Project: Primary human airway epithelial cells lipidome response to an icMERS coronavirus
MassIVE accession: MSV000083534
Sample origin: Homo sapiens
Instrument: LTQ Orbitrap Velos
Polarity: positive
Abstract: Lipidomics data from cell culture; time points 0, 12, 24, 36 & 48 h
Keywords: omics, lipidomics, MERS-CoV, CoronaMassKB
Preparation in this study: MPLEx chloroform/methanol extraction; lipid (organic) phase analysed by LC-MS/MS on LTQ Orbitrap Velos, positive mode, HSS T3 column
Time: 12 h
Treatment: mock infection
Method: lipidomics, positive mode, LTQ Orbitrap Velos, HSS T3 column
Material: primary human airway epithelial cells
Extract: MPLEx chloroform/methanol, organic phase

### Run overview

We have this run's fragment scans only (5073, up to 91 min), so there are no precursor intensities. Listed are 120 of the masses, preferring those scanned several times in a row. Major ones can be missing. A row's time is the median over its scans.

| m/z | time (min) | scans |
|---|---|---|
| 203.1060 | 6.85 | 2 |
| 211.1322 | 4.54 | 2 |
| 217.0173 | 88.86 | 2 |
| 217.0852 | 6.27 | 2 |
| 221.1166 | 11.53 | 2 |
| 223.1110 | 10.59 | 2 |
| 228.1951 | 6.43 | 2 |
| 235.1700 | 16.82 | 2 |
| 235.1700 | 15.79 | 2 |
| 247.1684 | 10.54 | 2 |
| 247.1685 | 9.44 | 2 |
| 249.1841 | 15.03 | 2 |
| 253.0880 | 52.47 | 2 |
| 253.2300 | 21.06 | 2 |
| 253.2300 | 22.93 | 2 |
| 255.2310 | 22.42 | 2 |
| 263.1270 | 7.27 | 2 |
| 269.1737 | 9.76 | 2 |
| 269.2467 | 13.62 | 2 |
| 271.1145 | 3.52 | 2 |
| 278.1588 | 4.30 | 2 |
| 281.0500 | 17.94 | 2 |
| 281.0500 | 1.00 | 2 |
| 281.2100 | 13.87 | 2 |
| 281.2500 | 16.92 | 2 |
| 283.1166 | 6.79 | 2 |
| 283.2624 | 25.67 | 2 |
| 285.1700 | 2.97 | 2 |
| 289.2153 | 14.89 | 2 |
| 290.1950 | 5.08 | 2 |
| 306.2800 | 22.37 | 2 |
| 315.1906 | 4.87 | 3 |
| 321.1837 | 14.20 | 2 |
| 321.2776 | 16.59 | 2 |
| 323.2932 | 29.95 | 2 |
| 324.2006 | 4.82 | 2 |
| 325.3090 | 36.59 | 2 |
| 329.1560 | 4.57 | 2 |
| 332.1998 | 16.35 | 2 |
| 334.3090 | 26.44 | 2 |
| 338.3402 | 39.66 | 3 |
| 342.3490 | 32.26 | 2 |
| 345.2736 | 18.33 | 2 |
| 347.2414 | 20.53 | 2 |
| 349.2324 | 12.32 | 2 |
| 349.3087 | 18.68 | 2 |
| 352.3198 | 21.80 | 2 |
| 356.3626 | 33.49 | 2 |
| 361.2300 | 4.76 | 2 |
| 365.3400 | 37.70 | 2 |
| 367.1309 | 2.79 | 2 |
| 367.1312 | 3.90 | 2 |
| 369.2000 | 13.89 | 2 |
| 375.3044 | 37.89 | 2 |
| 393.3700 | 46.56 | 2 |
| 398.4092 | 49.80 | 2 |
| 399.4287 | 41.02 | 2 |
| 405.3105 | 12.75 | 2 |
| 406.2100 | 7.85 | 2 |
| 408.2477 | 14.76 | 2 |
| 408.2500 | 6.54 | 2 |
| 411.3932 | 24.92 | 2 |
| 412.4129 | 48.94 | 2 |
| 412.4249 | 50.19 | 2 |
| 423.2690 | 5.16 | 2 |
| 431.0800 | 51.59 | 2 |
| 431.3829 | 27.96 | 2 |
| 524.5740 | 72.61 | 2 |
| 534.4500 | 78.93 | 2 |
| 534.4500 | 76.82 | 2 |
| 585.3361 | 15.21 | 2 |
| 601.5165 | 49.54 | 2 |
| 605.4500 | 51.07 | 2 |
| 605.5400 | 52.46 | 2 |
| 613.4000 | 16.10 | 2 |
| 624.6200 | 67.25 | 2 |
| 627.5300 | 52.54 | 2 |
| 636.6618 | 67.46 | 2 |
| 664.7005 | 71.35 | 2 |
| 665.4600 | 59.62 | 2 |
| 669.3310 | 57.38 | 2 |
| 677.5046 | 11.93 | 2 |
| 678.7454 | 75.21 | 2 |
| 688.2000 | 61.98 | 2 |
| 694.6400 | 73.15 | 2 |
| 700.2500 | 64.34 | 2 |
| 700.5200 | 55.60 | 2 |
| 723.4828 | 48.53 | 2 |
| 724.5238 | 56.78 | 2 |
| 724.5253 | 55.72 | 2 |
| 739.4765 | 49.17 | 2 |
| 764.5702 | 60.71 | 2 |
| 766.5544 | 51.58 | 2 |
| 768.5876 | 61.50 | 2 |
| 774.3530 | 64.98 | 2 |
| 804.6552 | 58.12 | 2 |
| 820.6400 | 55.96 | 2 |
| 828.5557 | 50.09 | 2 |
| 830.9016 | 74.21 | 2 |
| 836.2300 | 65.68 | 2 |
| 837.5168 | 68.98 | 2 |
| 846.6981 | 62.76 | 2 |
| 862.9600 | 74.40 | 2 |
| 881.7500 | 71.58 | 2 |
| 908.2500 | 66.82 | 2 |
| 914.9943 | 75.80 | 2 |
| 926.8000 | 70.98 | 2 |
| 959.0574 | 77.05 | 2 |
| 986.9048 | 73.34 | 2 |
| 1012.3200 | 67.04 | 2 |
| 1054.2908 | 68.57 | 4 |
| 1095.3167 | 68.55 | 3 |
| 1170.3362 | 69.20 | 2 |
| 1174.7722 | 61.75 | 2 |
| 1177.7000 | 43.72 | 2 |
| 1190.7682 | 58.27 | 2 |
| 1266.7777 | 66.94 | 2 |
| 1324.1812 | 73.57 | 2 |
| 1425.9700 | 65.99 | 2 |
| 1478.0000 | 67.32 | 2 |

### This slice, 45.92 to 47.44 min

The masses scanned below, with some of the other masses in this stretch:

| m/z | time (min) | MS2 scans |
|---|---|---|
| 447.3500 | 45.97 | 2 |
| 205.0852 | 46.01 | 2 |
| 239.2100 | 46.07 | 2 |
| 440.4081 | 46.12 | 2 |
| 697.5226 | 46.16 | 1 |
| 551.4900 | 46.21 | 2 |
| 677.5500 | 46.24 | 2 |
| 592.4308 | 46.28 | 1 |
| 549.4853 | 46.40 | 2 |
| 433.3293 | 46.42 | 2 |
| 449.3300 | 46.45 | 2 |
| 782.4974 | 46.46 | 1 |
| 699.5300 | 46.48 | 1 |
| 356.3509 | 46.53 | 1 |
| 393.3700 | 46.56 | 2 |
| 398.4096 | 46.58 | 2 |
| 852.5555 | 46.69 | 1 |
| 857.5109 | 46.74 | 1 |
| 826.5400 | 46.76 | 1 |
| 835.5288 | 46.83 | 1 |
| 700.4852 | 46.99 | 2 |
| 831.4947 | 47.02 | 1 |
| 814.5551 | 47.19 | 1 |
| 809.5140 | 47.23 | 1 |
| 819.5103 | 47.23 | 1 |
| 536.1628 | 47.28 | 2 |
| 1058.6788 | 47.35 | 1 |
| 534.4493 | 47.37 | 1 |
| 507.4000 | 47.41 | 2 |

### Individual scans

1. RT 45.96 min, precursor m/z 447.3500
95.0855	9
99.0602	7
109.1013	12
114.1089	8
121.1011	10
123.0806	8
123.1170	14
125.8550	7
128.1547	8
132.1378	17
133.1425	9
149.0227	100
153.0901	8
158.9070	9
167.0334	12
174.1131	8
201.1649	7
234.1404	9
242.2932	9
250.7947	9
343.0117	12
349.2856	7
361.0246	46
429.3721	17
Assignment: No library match. No formula scored well. Fragments with one fitting formula: 132.1378 C7H18NO+, 123.1170 C9H15+, 123.0806 C8H11O+, 121.1011 C9H13+, 109.1013 C8H13+, 95.0855 C7H11+.

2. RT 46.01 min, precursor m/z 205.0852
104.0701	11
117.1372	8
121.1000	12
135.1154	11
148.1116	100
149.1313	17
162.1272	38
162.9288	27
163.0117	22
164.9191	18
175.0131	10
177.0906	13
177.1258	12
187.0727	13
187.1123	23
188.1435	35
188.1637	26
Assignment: Tentative composition C12H13O3+. This spectrum alone may not be enough to confirm it.

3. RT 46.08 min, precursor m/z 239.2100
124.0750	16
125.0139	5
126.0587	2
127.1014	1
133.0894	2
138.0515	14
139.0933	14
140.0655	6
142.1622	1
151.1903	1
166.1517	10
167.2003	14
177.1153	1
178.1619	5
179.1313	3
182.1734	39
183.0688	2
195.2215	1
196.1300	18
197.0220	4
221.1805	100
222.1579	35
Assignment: The ion is C14H27N2O+. A better scan would help confirm this. Some main peaks are unassigned, so the spectrum may be mixed.

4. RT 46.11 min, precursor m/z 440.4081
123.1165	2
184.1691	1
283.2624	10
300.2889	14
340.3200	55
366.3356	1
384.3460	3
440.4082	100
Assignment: Ion C27H54NO3+, likely [M+H]+ of C27H53NO3; structure open. (p = 0.93).
Possible structures for C27H53NO3 [M+H]+ (probability):
  CCCCCCCCCCCCCCCC(=O)OCCN1C(C)(C)CC(O)CC1(C)C (in silico), p=20%
  not listed, p=80%
Annotated peaks:
  440.4082 precursor
  384.3460 C23H46NO3+ loss of C4H8
  340.3200 C21H42NO2+ loss of C6H12O
  300.2889 C18H38NO2+ loss of C9H16O
  283.2624 C18H35O2+ loss of C9H19NO

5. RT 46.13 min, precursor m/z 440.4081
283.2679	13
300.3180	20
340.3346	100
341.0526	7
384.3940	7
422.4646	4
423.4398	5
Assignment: The ion is C27H54NO3+. A better scan would help confirm this.

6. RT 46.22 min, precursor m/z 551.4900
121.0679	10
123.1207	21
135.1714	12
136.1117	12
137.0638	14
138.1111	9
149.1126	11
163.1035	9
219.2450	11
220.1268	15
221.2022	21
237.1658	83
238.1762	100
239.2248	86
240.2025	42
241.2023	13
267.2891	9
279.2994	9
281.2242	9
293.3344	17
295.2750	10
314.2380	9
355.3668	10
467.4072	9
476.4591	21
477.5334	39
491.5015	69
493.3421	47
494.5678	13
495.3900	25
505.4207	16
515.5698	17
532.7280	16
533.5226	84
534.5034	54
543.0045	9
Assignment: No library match. No formula scored well. Mass differences fit C2H5NO2 to 476.4591. Fragments with one fitting formula: 136.1117 C9H14N+.

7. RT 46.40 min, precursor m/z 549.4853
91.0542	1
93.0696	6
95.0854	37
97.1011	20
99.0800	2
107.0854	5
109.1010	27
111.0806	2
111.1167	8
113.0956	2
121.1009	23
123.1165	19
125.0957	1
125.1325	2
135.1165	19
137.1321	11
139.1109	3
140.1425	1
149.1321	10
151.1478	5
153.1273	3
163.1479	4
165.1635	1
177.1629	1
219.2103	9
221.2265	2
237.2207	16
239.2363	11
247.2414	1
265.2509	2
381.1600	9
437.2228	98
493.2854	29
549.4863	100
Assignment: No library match. No formula scored well. Fragments with one fitting formula: 149.1321 C11H17+, 137.1321 C10H17+, 135.1165 C10H15+, 123.1165 C9H15+, 121.1009 C9H13+, 111.1167 C8H15+, 109.1010 C8H13+, 97.1011 C7H13+, 95.0854 C7H11+, 93.0696 C7H9+.

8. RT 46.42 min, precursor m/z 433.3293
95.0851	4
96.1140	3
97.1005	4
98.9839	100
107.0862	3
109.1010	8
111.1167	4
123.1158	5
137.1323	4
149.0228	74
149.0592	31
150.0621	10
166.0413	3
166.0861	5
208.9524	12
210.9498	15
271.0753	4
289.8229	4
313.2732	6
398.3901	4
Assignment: Tentative composition C27H45O4+.

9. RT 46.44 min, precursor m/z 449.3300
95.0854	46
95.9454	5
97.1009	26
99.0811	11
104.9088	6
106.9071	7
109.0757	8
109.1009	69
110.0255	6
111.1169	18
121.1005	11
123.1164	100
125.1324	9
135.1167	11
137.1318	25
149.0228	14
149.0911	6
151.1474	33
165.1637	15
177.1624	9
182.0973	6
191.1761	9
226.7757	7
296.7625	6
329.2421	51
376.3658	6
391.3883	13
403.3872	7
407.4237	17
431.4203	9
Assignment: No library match. No formula scored well. Fragments with one fitting formula: 165.1637 C12H21+, 151.1474 C11H19+, 149.0911 C5H13N2O3+, 137.1318 C10H17+, 135.1167 C10H15+, 125.1324 C9H17+, 123.1164 C9H15+, 121.1005 C9H13+, 111.1169 C8H15+, 109.1009 C8H13+, 109.0757 C6H9N2+, 97.1009 C7H13+, 95.0854 C7H11+.

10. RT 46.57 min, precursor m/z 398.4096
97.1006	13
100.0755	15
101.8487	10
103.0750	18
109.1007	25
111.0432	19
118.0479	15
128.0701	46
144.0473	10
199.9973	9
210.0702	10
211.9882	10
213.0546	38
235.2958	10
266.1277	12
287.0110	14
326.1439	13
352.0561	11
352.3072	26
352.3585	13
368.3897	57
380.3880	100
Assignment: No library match. No formula scored well. Fragments with one fitting formula: 109.1007 C8H13+, 100.0755 C5H10NO+, 97.1006 C7H13+.

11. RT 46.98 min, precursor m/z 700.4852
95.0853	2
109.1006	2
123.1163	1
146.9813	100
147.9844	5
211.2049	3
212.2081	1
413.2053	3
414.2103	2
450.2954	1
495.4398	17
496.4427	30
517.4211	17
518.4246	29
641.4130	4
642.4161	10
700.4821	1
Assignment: Likely the lipid PC 28:0 (C36H72NO8P, [M+Na]+). (p = 0.89).
Annotated peaks:
  700.4821 precursor
  641.4130 C33H63NaO8P+ loss of C3H9N
  495.4398 C31H59O4+
  146.9813 C2H5NaO4P+

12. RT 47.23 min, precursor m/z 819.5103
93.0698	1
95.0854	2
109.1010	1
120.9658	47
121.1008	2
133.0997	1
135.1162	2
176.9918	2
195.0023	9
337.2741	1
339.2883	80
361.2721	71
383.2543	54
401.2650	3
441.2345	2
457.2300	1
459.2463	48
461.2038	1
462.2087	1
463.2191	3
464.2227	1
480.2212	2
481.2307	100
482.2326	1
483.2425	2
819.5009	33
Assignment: Ion C44H77NaO10P+, likely [M+Na]+ of C44H77O10P; structure open. (p = 0.73).
Annotated peaks:
  481.2307 C23H39NaO7P+
  459.2463 C21H41NaO7P+
  339.2883 C21H39O3+
  195.0023 C3H9NaO6P+

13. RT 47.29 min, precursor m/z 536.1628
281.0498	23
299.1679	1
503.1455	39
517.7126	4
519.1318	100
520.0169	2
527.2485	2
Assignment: Likely siloxane background ion. A better scan would help confirm this. (p = 0.93)

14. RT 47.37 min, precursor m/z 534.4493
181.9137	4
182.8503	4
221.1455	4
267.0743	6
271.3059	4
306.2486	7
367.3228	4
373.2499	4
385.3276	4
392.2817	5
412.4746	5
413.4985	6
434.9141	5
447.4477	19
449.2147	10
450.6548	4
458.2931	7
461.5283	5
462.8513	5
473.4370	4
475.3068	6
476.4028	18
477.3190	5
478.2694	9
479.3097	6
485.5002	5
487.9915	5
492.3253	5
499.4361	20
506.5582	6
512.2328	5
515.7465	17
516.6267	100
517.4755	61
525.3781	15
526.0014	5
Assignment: Tentative composition C33H60NO4+. A better scan would help confirm this. Some main peaks are unassigned, so the spectrum may be mixed.

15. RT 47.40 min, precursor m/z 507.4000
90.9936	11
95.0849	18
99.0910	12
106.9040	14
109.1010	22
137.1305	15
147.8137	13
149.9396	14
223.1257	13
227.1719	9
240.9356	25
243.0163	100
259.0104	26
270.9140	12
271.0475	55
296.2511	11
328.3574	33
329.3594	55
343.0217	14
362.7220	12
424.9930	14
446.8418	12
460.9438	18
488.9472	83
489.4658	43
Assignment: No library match. No formula scored well. Fragments with one fitting formula: 109.1010 C8H13+, 99.0910 C5H11N2+, 95.0849 C7H11+.

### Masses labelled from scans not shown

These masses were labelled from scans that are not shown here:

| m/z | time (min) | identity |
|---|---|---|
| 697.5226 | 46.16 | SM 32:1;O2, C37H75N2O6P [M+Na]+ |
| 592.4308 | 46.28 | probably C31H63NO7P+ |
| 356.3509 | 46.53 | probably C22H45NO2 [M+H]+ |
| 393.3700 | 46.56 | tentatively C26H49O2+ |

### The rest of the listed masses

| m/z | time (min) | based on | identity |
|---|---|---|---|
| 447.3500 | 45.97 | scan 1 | unknown |
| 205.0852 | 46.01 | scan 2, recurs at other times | tentatively C12H13O3+ (perhaps background, or a peak's tail) |
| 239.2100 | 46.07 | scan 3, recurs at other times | probably C14H27N2O+ (the spectrum may be mixed) (perhaps background, or a peak's tail) |
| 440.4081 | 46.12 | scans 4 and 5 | probably C27H53NO3 [M+H]+ |
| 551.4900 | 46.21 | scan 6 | unknown |
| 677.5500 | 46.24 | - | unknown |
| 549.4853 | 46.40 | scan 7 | unknown |
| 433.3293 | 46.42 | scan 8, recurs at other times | tentatively C27H45O4+ (perhaps background, or a peak's tail) |
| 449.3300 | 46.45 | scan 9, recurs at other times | unknown (perhaps background, or a peak's tail) |
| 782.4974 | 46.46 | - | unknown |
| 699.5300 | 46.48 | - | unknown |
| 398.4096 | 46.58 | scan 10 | unknown |
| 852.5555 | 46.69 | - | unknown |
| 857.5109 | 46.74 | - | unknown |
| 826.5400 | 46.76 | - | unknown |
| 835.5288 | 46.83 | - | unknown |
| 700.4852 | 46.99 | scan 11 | likely PC 28:0, C36H72NO8P [M+Na]+ |
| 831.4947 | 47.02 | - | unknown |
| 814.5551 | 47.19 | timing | probably [M+NH4]+ of the molecule that gives 819.5103 (C44H77O10P) |
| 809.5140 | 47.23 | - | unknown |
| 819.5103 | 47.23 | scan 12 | probably C44H77O10P [M+Na]+ |
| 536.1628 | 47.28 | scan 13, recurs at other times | probably a siloxane background ion (perhaps background, or a peak's tail) |
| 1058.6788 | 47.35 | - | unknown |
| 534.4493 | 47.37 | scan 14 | tentatively C33H60NO4+ (the spectrum may be mixed) |
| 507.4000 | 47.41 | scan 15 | unknown |

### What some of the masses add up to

- At 47.23 min, 2 masses probably come from one molecule, C44H77O10P: 819.5103 [M+Na]+ and 814.5551 [M+NH4]+.